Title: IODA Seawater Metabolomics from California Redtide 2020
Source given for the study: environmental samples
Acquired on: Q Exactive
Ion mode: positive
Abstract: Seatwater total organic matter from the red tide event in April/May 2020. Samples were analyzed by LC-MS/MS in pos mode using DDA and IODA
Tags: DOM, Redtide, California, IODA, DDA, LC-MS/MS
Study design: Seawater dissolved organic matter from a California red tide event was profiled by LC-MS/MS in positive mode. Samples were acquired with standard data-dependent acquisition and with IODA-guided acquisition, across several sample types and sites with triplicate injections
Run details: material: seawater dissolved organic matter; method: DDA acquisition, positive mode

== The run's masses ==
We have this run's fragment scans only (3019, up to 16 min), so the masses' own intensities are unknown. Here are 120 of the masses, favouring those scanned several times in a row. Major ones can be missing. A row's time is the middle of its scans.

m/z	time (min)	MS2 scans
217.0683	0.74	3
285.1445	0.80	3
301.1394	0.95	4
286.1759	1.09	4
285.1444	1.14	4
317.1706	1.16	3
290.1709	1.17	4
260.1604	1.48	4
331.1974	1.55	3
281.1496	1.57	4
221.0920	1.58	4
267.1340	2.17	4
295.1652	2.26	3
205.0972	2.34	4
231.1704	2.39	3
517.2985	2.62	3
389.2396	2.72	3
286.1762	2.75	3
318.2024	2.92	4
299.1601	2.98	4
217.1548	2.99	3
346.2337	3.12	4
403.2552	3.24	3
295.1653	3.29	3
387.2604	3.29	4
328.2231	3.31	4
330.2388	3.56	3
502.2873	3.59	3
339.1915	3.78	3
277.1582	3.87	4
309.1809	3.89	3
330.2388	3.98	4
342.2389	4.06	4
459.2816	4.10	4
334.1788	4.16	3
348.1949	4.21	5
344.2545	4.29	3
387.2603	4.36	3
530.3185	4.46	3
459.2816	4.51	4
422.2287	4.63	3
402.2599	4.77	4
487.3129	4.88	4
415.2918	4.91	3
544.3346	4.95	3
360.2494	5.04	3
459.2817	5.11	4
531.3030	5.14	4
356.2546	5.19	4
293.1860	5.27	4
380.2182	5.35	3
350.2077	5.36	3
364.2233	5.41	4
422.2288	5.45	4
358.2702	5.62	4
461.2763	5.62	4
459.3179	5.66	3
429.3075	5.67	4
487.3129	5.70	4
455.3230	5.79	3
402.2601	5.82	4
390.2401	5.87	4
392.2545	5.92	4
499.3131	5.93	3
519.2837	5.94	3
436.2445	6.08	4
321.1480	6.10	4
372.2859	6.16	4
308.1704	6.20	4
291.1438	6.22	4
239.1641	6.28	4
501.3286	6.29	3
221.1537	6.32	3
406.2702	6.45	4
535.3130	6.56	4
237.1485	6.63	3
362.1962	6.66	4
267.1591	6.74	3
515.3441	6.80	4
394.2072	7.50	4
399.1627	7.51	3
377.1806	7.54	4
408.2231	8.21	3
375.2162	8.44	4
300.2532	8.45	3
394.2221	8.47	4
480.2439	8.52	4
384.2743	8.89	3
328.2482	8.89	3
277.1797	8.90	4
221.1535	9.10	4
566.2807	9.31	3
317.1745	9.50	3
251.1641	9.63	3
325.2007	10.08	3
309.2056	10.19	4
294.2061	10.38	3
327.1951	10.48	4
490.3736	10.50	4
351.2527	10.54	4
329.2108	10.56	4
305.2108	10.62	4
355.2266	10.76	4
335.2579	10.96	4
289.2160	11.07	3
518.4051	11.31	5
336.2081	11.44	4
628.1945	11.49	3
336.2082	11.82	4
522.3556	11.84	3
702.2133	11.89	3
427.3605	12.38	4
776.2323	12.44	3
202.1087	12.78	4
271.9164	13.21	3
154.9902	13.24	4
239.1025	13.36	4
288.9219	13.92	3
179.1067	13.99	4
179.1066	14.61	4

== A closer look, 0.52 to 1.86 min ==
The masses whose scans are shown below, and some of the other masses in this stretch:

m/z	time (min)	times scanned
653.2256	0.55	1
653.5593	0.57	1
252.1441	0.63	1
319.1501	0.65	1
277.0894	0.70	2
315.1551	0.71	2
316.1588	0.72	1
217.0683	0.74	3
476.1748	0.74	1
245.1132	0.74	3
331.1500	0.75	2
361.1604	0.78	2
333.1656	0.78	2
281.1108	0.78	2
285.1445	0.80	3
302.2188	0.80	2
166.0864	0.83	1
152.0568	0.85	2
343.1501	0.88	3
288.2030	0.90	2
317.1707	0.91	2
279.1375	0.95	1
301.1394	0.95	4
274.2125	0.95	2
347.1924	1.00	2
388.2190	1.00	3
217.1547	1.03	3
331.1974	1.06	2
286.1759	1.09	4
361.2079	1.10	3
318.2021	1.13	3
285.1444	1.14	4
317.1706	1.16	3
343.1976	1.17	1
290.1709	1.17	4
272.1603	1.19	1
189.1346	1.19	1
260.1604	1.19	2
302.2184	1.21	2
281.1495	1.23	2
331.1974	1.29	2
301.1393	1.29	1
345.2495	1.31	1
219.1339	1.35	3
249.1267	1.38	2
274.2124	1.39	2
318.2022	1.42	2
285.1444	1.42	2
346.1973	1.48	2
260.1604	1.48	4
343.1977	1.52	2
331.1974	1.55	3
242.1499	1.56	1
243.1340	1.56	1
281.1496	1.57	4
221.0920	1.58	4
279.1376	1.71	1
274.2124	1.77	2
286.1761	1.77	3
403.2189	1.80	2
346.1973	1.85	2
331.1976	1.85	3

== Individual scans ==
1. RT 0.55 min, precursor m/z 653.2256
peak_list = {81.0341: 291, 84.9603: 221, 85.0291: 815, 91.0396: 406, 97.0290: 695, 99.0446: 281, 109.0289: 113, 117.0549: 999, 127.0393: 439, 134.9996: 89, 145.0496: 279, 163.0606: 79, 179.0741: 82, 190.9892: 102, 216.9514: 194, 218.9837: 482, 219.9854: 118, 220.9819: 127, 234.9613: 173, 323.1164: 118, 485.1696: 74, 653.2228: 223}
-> Fragments with one fitting formula: 163.0606 C6H11O5+, 145.0496 C6H9O4+, 127.0393 C6H7O3+, 117.0549 C5H9O3+, 109.0289 C6H5O2+, 99.0446 C5H7O2+, 97.0290 C5H5O2+, 91.0396 C3H7O3+, 85.0291 C4H5O2+, 81.0341 C5H5O+. No formula scored well. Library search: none.

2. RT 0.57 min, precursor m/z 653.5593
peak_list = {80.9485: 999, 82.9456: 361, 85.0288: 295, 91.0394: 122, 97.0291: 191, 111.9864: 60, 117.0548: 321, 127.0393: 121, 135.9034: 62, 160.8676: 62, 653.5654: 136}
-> Fragments with one fitting formula: 127.0393 C6H7O3+, 117.0548 C5H9O3+, 97.0291 C5H5O2+, 91.0394 C3H7O3+, 85.0288 C4H5O2+. No formula scored well. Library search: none.

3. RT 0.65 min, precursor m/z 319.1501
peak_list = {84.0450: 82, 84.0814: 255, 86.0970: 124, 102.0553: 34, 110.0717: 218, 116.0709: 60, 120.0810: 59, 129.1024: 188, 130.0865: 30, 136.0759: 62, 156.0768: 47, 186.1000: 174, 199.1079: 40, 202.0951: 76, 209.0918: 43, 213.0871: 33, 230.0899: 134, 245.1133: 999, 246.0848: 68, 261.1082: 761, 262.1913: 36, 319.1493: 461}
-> Composition C13H23N2O7+; not identified further. Another ion of the same compound would help confirm this. Estimated probability 0.95.
Peaks:
  84.0450 C4H6NO+
  84.0814 C5H10N+
  86.0970 C5H12N+
  116.0709 C5H10NO2+
  120.0810 C8H10N+
  129.1024 C6H13N2O+
  136.0759 C8H10NO+
  199.1079 C9H15N2O3+
  209.0918 C10H13N2O3+
  230.0899 C9H14N2O5+•
  245.1133 C10H17N2O5+ (loss of C3H6O2)
  261.1082 C10H17N2O6+ (loss of C3H6O)
  319.1493 precursor

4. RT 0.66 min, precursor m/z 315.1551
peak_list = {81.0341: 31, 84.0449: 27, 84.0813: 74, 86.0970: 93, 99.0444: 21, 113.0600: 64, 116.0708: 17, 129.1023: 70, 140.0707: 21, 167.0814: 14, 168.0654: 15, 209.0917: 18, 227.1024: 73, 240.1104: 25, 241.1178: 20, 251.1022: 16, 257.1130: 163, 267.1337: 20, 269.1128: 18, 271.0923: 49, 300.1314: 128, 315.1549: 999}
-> Likely formula C14H22N2O6 ([M+H]+, ion C14H23N2O6+). Estimated probability 0.95.
Peaks:
  81.0341 C5H5O+
  84.0449 C4H6NO+
  84.0813 C5H10N+
  86.0970 C5H12N+
  99.0444 C5H7O2+
  113.0600 C6H9O2+
  116.0708 C5H10NO2+
  129.1023 C6H13N2O+
  140.0707 C7H10NO2+
  167.0814 C8H11N2O2+
  168.0654 C8H10NO3+
  209.0917 C10H13N2O3+
  227.1024 C10H15N2O4+ (loss of C4H8O2)
  240.1104 C11H16N2O4+•
  241.1178 C11H17N2O4+ (loss of C3H6O2)
  251.1022 C12H15N2O4+
  257.1130 C11H17N2O5+ (loss of C3H6O)
  267.1337 C13H19N2O4+ (loss of CH4O2)
  269.1128 C12H17N2O5+ (loss of C2H6O)
  271.0923 C11H15N2O6+ (loss of C3H8)
  300.1314 C13H20N2O6+•
  315.1549 precursor

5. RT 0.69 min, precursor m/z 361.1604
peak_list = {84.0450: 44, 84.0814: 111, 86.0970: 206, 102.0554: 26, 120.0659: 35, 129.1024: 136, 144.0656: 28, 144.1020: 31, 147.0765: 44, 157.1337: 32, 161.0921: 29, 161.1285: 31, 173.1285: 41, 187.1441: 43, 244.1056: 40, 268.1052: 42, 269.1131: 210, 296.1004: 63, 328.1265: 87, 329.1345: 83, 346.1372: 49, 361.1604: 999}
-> Likely formula C15H24N2O8 ([M+H]+, ion C15H25N2O8+). Estimated probability 0.88.
Peaks:
  84.0450 C4H6NO+
  84.0814 C5H10N+
  86.0970 C5H12N+
  102.0554 C4H8NO2+
  120.0659 C4H10NO3+
  129.1024 C6H13N2O+
  144.0656 C6H10NO3+
  144.1020 C7H14NO2+
  147.0765 C5H11N2O3+
  157.1337 C8H17N2O+
  161.0921 C6H13N2O3+
  161.1285 C7H17N2O2+
  173.1285 C8H17N2O2+
  187.1441 C9H19N2O2+
  244.1056 C10H16N2O5+•
  268.1052 C12H16N2O5+•
  269.1131 C12H17N2O5+ (loss of C3H8O3)
  296.1004 C13H16N2O6+•
  328.1265 C14H20N2O7+•
  329.1345 C14H21N2O7+ (loss of CH4O)
  346.1372 C14H22N2O8+•
  361.1604 precursor

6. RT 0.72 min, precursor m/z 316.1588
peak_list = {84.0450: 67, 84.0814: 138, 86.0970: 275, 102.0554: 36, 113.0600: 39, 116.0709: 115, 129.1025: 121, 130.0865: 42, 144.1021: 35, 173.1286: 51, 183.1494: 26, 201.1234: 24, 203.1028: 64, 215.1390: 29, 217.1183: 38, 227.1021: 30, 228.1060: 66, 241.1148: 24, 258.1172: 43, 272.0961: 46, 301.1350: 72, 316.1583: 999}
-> Likely formula C14H22N2O6 ([M+H]+, ion C14H23N2O6+). The selected precursor is its M+1 isotope peak. Estimated probability 0.77.

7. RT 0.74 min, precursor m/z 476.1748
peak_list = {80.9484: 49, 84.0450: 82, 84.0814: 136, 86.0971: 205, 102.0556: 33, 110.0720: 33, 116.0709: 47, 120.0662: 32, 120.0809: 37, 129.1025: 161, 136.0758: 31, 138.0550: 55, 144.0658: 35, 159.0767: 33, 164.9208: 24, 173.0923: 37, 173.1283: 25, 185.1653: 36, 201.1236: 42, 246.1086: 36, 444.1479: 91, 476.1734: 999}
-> Fragments with one fitting formula: 173.0923 C7H13N2O3+, 159.0767 C6H11N2O3+, 144.0658 C6H10NO3+, 138.0550 C7H8NO2+, 136.0758 C8H10NO+, 129.1025 C6H13N2O+, 120.0809 C8H10N+, 120.0662 C4H10NO3+, 116.0709 C5H10NO2+, 102.0556 C4H8NO2+, 86.0971 C5H12N+, 84.0814 C5H10N+, 84.0450 C4H6NO+. Candidate ion formulas, none certain: C25H26N5O3S+, score 0.10. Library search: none.

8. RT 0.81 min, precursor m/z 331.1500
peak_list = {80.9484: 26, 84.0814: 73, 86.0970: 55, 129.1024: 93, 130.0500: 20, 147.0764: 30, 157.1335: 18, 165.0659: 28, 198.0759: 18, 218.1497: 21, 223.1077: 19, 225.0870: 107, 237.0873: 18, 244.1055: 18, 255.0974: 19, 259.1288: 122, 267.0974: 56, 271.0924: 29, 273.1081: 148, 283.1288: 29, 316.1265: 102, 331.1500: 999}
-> Likely formula C14H22N2O7 ([M+H]+, ion C14H23N2O7+). Estimated probability 0.93.
Structure candidates for C14H22N2O7 [M+H]+, most likely first:
  Euhalothece-362, COC1=C(NC(C)C(=O)O)CC(O)(CO)CC1=NC=C(O)CO: 0.09
  COC1=C(NCCCC(=O)O)CC(O)(CO)CC1=NCC(=O)O: 0.09
  COC1=C(NC=CCO)CC(O)(CO)CC1=NC(CO)C(=O)O (in silico): 0.05
  none of these: 0.77
Peaks:
  84.0814 C5H10N+
  86.0970 C5H12N+
  129.1024 C6H13N2O+
  130.0500 C5H8NO3+
  147.0764 C5H11N2O3+
  157.1335 C8H17N2O+
  165.0659 C8H9N2O2+
  198.0759 C9H12NO4+
  223.1077 C11H15N2O3+
  225.0870 C10H13N2O4+
  237.0873 C11H13N2O4+
  244.1055 C10H16N2O5+•
  255.0974 C11H15N2O5+ (loss of C3H8O2)
  259.1288 C11H19N2O5+ (loss of C3H4O2)
  267.0974 C12H15N2O5+
  271.0924 C11H15N2O6+ (loss of C3H8O)
  273.1081 C11H17N2O6+ (loss of C3H6O)
  283.1288 C13H19N2O5+ (loss of CH4O2)
  316.1265 C13H20N2O7+•
  331.1500 precursor

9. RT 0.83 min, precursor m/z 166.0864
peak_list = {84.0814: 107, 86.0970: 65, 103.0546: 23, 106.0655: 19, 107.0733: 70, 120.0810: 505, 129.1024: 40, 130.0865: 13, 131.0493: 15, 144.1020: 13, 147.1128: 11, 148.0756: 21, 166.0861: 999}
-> Likely formula C9H11NO2 ([M+H]+, ion C9H12NO2+). Estimated probability 0.97.
Peaks:
  84.0814 C5H10N+ (loss of C4H2O2)
  103.0546 C8H7+ (loss of CH5NO2)
  107.0733 C7H9N+•
  120.0810 C8H10N+ (loss of CH2O2)
  148.0756 C9H10NO+ (loss of H2O)
  166.0861 precursor

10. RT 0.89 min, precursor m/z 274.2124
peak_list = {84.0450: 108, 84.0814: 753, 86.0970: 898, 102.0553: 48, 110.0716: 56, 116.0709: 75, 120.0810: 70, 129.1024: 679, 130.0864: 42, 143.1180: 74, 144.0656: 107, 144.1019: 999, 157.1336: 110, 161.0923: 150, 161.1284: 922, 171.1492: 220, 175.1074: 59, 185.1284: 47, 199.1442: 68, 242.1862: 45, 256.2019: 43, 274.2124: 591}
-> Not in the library, but it fragments like isoleucyl-lysine (CCC(C)C(N)C(=O)NC(CCCCN)C(=O)O) offset by +14.0157 = +CH2. Ion C13H28N3O3+, neutral C13H27N3O3. The scaffold is a hypothesis.
Peaks:
  84.0450 C4H6NO+
  84.0814 C5H10N+
  86.0970 C5H12N+
  102.0553 C4H8NO2+
  116.0709 C5H10NO2+
  120.0810 C8H10N+
  129.1024 C6H13N2O+
  130.0864 C6H12NO2+
  143.1180 C7H15N2O+
  144.0656 C6H10NO3+
  144.1019 C7H14NO2+
  157.1336 C8H17N2O+
  161.1284 C7H17N2O2+
  242.1862 C12H24N3O2+ (loss of CH4O)
  256.2019 C13H26N3O2+ (loss of H2O)
  274.2124 precursor

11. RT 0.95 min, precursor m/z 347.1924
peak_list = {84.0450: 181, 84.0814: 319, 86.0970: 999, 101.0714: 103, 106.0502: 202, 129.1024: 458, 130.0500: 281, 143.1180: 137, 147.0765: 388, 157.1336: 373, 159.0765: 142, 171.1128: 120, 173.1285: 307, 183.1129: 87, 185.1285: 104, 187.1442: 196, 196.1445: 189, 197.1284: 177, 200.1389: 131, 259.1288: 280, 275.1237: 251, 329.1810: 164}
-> Likely formula C14H26N4O6 ([M+H]+, ion C14H27N4O6+). Estimated probability 0.98.
Peaks:
  84.0450 C4H6NO+
  84.0814 C5H10N+
  86.0970 C5H12N+
  101.0714 C4H9N2O+
  106.0502 C3H8NO3+
  129.1024 C6H13N2O+
  130.0500 C5H8NO3+
  143.1180 C7H15N2O+
  147.0765 C5H11N2O3+
  157.1336 C8H17N2O+
  159.0765 C6H11N2O3+
  171.1128 C8H15N2O2+
  173.1285 C8H17N2O2+
  183.1129 C9H15N2O2+
  185.1285 C9H17N2O2+
  187.1442 C9H19N2O2+
  196.1445 C10H18N3O+
  197.1284 C10H17N2O2+
  200.1389 C9H18N3O2+
  259.1288 C11H19N2O5+ (loss of C3H8N2O)
  275.1237 C11H19N2O6+ (loss of C3H8N2)

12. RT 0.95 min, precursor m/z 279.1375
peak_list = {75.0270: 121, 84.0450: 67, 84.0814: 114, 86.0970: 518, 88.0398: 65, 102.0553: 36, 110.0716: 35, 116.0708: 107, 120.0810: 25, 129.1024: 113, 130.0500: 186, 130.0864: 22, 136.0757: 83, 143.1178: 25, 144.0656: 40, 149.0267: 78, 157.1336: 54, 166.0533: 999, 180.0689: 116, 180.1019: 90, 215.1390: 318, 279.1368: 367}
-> Likely formula C11H22N2O4S ([M+H]+, ion C11H23N2O4S+). Estimated probability 0.93.
Structure candidates for C11H22N2O4S [M+H]+, most likely first:
  Ile-Met(O), CCC(C)C(N)C(=O)NC(CC[S+](C)[O-])C(=O)O: 0.39
  CC(C)CC(N)C(=O)NC(CCS(C)=O)C(=O)O: 0.18
  none of these: 0.43
Peaks:
  75.0270 C3H7S+
  84.0450 C4H6NO+
  84.0814 C5H10N+
  86.0970 C5H12N+
  88.0398 C3H6NO2+
  116.0708 C5H10NO2+
  129.1024 C6H13N2O+
  130.0500 C5H8NO3+
  136.0757 C8H10NO+
  144.0656 C6H10NO3+
  149.0267 C5H9O3S+
  157.1336 C8H17N2O+
  166.0533 C5H12NO3S+
  180.0689 C6H14NO3S+ (loss of C5H9NO)
  180.1019 C10H14NO2+
  215.1390 C10H19N2O3+ (loss of CH4OS)
  279.1368 precursor

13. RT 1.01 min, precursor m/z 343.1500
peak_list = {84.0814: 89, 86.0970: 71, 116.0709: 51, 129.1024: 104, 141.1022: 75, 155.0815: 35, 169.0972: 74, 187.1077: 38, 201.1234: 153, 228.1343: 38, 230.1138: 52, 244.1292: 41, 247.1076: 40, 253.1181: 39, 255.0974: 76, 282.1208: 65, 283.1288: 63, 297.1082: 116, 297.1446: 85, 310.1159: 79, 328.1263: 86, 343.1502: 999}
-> Likely formula C15H22N2O7 ([M+H]+, ion C15H23N2O7+). Estimated probability 0.95.
Structure candidates for C15H22N2O7 [M+H]+, most likely first:
  COC1=C(N2CCCC2C(=O)O)CC(O)(CO)CC1=NCC(=O)O (in silico): 0.10
  CC=C(N=C1CC(O)(CO)CC(NCC(=O)O)=C1OC)C(=O)OC (in silico): 0.03
  none of these: 0.87
Peaks:
  84.0814 C5H10N+
  86.0970 C5H12N+
  116.0709 C5H10NO2+
  129.1024 C6H13N2O+
  141.1022 C7H13N2O+
  155.0815 C7H11N2O2+
  169.0972 C8H13N2O2+
  187.1077 C8H15N2O3+
  201.1234 C9H17N2O3+
  247.1076 C13H15N2O3+
  253.1181 C12H17N2O4+ (loss of C3H6O3)
  255.0974 C11H15N2O5+ (loss of C4H8O2)
  282.1208 C13H18N2O5+•
  283.1288 C13H19N2O5+ (loss of C2H4O2)
  297.1082 C13H17N2O6+ (loss of C2H6O)
  297.1446 C14H21N2O5+ (loss of CH2O2)
  310.1159 C14H18N2O6+•
  328.1263 C14H20N2O7+•
  343.1502 precursor

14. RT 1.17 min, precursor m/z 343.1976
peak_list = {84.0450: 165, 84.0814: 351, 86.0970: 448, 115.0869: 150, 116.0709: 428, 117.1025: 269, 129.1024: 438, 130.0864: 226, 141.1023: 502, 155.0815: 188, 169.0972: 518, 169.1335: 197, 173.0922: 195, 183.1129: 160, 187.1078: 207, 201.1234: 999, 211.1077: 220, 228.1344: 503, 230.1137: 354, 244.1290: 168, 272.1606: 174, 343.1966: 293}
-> Ion formula probably C15H27N4O5+. Estimated probability 0.79.
Peaks:
  84.0450 C4H6NO+
  84.0814 C5H10N+
  86.0970 C5H12N+
  115.0869 C5H11N2O+
  116.0709 C5H10NO2+
  117.1025 C5H13N2O+
  129.1024 C6H13N2O+
  130.0864 C6H12NO2+
  141.1023 C7H13N2O+
  155.0815 C7H11N2O2+
  169.0972 C8H13N2O2+
  169.1335 C9H17N2O+
  173.0922 C7H13N2O3+
  183.1129 C9H15N2O2+
  187.1078 C8H15N2O3+
  201.1234 C9H17N2O3+
  211.1077 C10H15N2O3+
  228.1344 C10H18N3O3+
  230.1137 C9H16N3O4+
  244.1290 C10H18N3O4+ (loss of C5H9NO)
  272.1606 C12H22N3O4+ (loss of C3H5NO)
  343.1966 precursor

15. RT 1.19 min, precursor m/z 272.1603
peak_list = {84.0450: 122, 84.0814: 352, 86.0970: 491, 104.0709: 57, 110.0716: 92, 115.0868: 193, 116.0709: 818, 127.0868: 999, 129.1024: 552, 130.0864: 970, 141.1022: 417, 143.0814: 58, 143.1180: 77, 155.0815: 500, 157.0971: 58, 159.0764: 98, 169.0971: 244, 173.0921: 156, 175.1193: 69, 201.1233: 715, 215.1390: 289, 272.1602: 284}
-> Composition C12H22N3O4+; not identified further. Estimated probability 1.00.
Peaks:
  84.0450 C4H6NO+
  84.0814 C5H10N+
  86.0970 C5H12N+
  104.0709 C4H10NO2+
  110.0716 C5H8N3+
  115.0868 C5H11N2O+
  116.0709 C5H10NO2+
  127.0868 C6H11N2O+
  129.1024 C6H13N2O+
  130.0864 C6H12NO2+
  141.1022 C7H13N2O+
  143.0814 C6H11N2O2+
  143.1180 C7H15N2O+
  155.0815 C7H11N2O2+
  157.0971 C7H13N2O2+
  159.0764 C6H11N2O3+
  169.0971 C8H13N2O2+
  173.0921 C7H13N2O3+ (loss of C5H9NO)
  201.1233 C9H17N2O3+ (loss of C3H5NO)
  215.1390 C10H19N2O3+ (loss of C2H3NO)
  272.1602 precursor

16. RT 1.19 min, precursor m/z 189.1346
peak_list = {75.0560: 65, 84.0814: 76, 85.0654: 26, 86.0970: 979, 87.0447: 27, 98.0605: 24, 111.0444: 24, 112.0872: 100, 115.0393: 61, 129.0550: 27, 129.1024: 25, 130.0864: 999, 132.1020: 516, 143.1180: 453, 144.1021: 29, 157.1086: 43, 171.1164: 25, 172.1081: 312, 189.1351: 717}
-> Composition C7H17N4O2+; not identified further. Estimated probability 0.99.
Peaks:
  75.0560 C2H7N2O+
  84.0814 C5H10N+
  86.0970 C5H12N+
  112.0872 C5H10N3+ (loss of C2H7NO2)
  130.0864 C6H12NO2+ (loss of CH5N3)
  132.1020 C6H14NO2+ (loss of CH3N3)
  157.1086 C6H13N4O+ (loss of CH4O)
  172.1081 C7H14N3O2+ (loss of NH3)
  189.1351 precursor

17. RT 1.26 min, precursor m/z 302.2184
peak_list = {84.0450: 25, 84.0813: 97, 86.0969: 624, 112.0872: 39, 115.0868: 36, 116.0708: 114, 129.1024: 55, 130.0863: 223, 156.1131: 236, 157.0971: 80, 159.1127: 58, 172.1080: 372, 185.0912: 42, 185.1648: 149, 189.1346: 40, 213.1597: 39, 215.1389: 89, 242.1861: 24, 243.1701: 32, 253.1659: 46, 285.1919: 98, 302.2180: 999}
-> Likely formula C13H27N5O3 ([M+H]+, ion C13H28N5O3+). Estimated probability 0.94. Class: Carboxylic acids and derivatives.
Peaks:
  84.0813 C5H10N+
  86.0969 C5H12N+
  112.0872 C5H10N3+
  115.0868 C5H11N2O+
  116.0708 C5H10NO2+
  129.1024 C6H13N2O+
  130.0863 C6H12NO2+
  156.1131 C7H14N3O+
  157.0971 C7H13N2O2+
  159.1127 C7H15N2O2+
  172.1080 C7H14N3O2+
  185.1648 C10H21N2O+
  189.1346 C7H17N4O2+
  213.1597 C11H21N2O2+ (loss of C2H7N3O)
  215.1389 C10H19N2O3+ (loss of C3H9N3)
  243.1701 C12H23N2O3+ (loss of CH5N3)
  253.1659 C12H21N4O2+
  285.1919 C13H25N4O3+ (loss of NH3)
  302.2180 precursor

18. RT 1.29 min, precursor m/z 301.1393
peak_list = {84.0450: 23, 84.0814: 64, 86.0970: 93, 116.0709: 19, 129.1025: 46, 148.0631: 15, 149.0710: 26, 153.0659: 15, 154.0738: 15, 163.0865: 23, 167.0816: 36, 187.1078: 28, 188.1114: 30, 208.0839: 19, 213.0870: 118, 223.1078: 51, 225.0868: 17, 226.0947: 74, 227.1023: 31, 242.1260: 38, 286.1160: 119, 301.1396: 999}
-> Likely formula C13H20N2O6 ([M+H]+, ion C13H21N2O6+). Estimated probability 0.94.
Peaks:
  84.0450 C4H6NO+
  84.0814 C5H10N+
  86.0970 C5H12N+
  116.0709 C5H10NO2+
  129.1025 C6H13N2O+
  148.0631 C8H8N2O+•
  149.0710 C8H9N2O+
  153.0659 C7H9N2O2+
  154.0738 C7H10N2O2+•
  163.0865 C9H11N2O+
  167.0816 C8H11N2O2+
  187.1078 C8H15N2O3+
  208.0839 C10H12N2O3+•
  213.0870 C9H13N2O4+ (loss of C4H8O2)
  223.1078 C11H15N2O3+ (loss of C2H6O3)
  225.0868 C10H13N2O4+ (loss of C3H8O2)
  226.0947 C10H14N2O4+•
  227.1023 C10H15N2O4+ (loss of C3H6O2)
  242.1260 C11H18N2O4+•
  286.1160 C12H18N2O6+•
  301.1396 precursor

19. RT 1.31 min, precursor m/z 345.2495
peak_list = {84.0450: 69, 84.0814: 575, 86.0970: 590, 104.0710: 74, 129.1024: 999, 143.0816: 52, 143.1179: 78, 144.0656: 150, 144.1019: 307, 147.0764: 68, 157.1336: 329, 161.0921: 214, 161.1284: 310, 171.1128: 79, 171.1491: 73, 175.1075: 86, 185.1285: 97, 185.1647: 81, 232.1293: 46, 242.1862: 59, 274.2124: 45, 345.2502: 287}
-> Likely formula C16H32N4O4 ([M+H]+, ion C16H33N4O4+). Estimated probability 0.93.
Peaks:
  84.0450 C4H6NO+
  84.0814 C5H10N+
  86.0970 C5H12N+
  104.0710 C4H10NO2+
  129.1024 C6H13N2O+
  143.0816 C6H11N2O2+
  143.1179 C7H15N2O+
  144.0656 C6H10NO3+
  144.1019 C7H14NO2+
  147.0764 C5H11N2O3+
  157.1336 C8H17N2O+
  161.0921 C6H13N2O3+
  161.1284 C7H17N2O2+
  171.1128 C8H15N2O2+
  171.1491 C9H19N2O+
  175.1075 C7H15N2O3+
  185.1285 C9H17N2O2+
  185.1647 C10H21N2O+
  232.1293 C9H18N3O4+
  242.1862 C12H24N3O2+
  274.2124 C13H28N3O3+ (loss of C3H5NO)
  345.2502 precursor

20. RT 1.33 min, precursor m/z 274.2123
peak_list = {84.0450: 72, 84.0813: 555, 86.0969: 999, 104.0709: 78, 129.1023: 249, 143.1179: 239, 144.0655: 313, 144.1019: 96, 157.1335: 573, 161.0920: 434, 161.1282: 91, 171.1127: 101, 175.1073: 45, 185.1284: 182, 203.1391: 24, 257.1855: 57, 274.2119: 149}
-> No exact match. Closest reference: Lysyl-Isoleucine, CCC(C)C(NC(=O)C(N)CCCCN)C(=O)O ([M+H]+ 260.1969), shifted by +14.0157 (+CH2). So [M+H]+ of C13H27N3O3. Treat the relationship as a lead only.
Peaks:
  84.0450 C4H6NO+
  84.0813 C5H10N+
  86.0969 C5H12N+
  129.1023 C6H13N2O+
  143.1179 C7H15N2O+
  144.0655 C6H10NO3+
  144.1019 C7H14NO2+
  157.1335 C8H17N2O+
  161.0920 C6H13N2O3+
  161.1282 C7H17N2O2+
  171.1127 C8H15N2O2+
  185.1284 C9H17N2O2+ (loss of C4H11NO)
  257.1855 C13H25N2O3+ (loss of NH3)
  274.2119 precursor

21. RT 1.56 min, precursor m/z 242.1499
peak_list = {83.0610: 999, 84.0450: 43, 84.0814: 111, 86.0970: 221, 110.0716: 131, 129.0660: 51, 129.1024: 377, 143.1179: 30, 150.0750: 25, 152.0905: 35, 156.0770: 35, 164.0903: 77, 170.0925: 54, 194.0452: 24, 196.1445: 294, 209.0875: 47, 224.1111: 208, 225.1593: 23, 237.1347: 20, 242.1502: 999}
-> Ion formula probably C11H20N3O3+. Estimated probability 0.72.
Peaks:
  83.0610 C4H7N2+
  84.0450 C4H6NO+
  84.0814 C5H10N+
  86.0970 C5H12N+
  110.0716 C5H8N3+
  129.0660 C5H9N2O2+
  129.1024 C6H13N2O+
  170.0925 C7H12N3O2+ (loss of C4H8O)
  196.1445 C10H18N3O+ (loss of CH2O2)
  242.1502 precursor

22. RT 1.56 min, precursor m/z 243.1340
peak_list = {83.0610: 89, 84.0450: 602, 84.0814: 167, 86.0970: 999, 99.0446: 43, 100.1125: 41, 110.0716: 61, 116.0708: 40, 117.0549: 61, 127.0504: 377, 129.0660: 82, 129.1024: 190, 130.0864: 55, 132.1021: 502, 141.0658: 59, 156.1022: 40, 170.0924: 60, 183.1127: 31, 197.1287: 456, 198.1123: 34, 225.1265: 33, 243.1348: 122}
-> Composition C11H19N2O4+; not identified further. Estimated probability 1.00. Class: Carboxylic acids and derivatives.
Peaks:
  83.0610 C4H7N2+
  84.0450 C4H6NO+
  84.0814 C5H10N+
  86.0970 C5H12N+
  99.0446 C5H7O2+
  100.1125 C6H14N+
  117.0549 C5H9O3+
  127.0504 C5H7N2O2+
  129.0660 C5H9N2O2+
  129.1024 C6H13N2O+
  130.0864 C6H12NO2+
  132.1021 C6H14NO2+
  141.0658 C6H9N2O2+
  156.1022 C8H14NO2+ (loss of C3H5NO2)
  197.1287 C10H17N2O2+ (loss of CH2O2)
  243.1348 precursor

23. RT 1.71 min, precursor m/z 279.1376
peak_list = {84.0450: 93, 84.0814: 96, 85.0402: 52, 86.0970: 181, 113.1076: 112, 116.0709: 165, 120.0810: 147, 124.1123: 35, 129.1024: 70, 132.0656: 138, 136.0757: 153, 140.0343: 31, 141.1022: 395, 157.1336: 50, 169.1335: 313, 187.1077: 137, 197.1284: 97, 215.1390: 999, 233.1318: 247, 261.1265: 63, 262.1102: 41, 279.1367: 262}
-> Likely formula C11H22N2O4S ([M+H]+, ion C11H23N2O4S+). Estimated probability 0.98.
Peaks:
  84.0450 C4H6NO+
  84.0814 C5H10N+
  85.0402 C3H5N2O+
  86.0970 C5H12N+
  113.1076 C6H13N2+
  116.0709 C5H10NO2+
  120.0810 C8H10N+
  129.1024 C6H13N2O+
  132.0656 C5H10NO3+
  136.0757 C8H10NO+
  141.1022 C7H13N2O+
  157.1336 C8H17N2O+
  169.1335 C9H17N2O+
  187.1077 C8H15N2O3+ (loss of C3H8OS)
  197.1284 C10H17N2O2+
  215.1390 C10H19N2O3+ (loss of CH4OS)
  233.1318 C10H21N2O2S+ (loss of CH2O2)
  261.1265 C11H21N2O3S+ (loss of H2O)
  279.1367 precursor

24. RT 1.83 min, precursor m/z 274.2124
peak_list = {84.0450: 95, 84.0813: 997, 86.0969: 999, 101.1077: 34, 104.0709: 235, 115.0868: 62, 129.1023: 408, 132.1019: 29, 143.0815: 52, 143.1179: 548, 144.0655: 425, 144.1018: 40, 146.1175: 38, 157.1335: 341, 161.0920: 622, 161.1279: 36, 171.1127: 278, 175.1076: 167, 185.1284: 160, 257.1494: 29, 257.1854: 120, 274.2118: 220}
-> Level 3: related to the [M+H]+ ion of Lysyl-Isoleucine, CCC(C)C(NC(=O)C(N)CCCCN)C(=O)O, with +CH2 (+14.0157 Da). Formula C13H27N3O3, [M+H]+. The formula is firmer than the structure.
Peaks:
  84.0450 C4H6NO+
  84.0813 C5H10N+
  86.0969 C5H12N+
  101.1077 C5H13N2+
  115.0868 C5H11N2O+
  129.1023 C6H13N2O+
  132.1019 C6H14NO2+
  143.1179 C7H15N2O+
  144.0655 C6H10NO3+
  144.1018 C7H14NO2+
  146.1175 C7H16NO2+
  157.1335 C8H17N2O+
  161.0920 C6H13N2O3+
  161.1279 C7H17N2O2+
  171.1127 C8H15N2O2+
  185.1284 C9H17N2O2+ (loss of C4H11NO)
  257.1854 C13H25N2O3+ (loss of NH3)
  274.2118 precursor

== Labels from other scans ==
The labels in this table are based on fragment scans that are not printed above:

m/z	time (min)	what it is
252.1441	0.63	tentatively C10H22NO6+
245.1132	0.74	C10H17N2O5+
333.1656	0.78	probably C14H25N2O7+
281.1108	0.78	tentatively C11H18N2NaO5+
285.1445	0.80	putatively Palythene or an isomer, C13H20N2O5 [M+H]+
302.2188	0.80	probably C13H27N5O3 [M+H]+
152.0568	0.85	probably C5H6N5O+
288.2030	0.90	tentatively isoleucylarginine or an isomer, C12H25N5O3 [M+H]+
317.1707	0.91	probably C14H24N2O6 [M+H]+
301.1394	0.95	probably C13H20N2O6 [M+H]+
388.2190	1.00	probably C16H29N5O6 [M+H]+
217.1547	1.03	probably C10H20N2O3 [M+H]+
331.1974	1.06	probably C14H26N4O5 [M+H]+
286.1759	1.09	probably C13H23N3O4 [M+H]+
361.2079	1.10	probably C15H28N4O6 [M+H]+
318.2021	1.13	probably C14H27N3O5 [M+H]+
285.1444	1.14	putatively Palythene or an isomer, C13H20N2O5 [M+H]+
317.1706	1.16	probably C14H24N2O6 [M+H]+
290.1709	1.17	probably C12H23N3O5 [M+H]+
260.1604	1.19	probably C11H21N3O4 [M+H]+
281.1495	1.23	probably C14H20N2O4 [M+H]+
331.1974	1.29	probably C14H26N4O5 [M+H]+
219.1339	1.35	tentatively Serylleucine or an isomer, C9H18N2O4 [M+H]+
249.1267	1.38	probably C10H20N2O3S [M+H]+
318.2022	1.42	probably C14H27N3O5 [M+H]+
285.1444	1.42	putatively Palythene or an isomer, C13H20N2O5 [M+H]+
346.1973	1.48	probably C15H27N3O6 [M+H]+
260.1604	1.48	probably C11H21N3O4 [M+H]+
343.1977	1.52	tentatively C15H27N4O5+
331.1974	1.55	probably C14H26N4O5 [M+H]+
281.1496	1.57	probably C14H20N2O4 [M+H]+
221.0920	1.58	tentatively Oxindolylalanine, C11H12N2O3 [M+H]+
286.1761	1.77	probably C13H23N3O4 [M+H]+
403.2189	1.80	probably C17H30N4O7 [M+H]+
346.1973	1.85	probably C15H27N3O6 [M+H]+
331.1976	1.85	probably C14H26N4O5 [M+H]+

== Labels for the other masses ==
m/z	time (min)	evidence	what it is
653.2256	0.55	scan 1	not assigned
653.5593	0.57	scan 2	not assigned
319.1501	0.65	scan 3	probably C13H23N2O7+
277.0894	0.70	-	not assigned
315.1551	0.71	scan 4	probably C14H22N2O6 [M+H]+
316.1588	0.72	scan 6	perhaps an isotope peak of C14H23N2O6+
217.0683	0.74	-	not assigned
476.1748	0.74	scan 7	not assigned
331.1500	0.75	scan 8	probably C14H22N2O7 [M+H]+
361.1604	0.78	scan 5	probably C15H24N2O8 [M+H]+
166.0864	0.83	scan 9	probably C9H11NO2 [M+H]+
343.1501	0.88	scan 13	probably C15H22N2O7 [M+H]+
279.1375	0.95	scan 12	probably C11H22N2O4S [M+H]+
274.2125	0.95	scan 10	C13H28N3O3+
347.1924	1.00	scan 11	probably C14H26N4O6 [M+H]+
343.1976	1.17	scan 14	tentatively C15H27N4O5+
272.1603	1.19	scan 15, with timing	probably [M+H-H2O]+ of the molecule that gives 290.1709 (C12H23N3O5)
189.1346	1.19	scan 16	C7H17N4O2+
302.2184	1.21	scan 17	probably C13H27N5O3 [M+H]+
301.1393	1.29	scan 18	probably C13H20N2O6 [M+H]+
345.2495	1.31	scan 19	probably C16H32N4O4 [M+H]+
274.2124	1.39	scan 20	probably C13H27N3O3 [M+H]+
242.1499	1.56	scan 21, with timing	probably [M+H-H2O]+ of the molecule that gives 260.1604 (C11H21N3O4)
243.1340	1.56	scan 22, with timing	probably [M+H-NH3]+ of the molecule that gives 260.1604 (C11H21N3O4)
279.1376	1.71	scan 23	probably C11H22N2O4S [M+H]+
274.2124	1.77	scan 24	probably C13H27N3O3 [M+H]+

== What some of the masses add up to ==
- At 1.17 min, 2 masses probably come from one molecule, C12H23N3O5: 290.1709 [M+H]+ and 272.1603 [M+H-H2O]+.
- At 1.48 min, 3 masses probably come from one molecule, C11H21N3O4: 260.1604 [M+H]+, 242.1499 [M+H-H2O]+ and 243.1340 [M+H-NH3]+.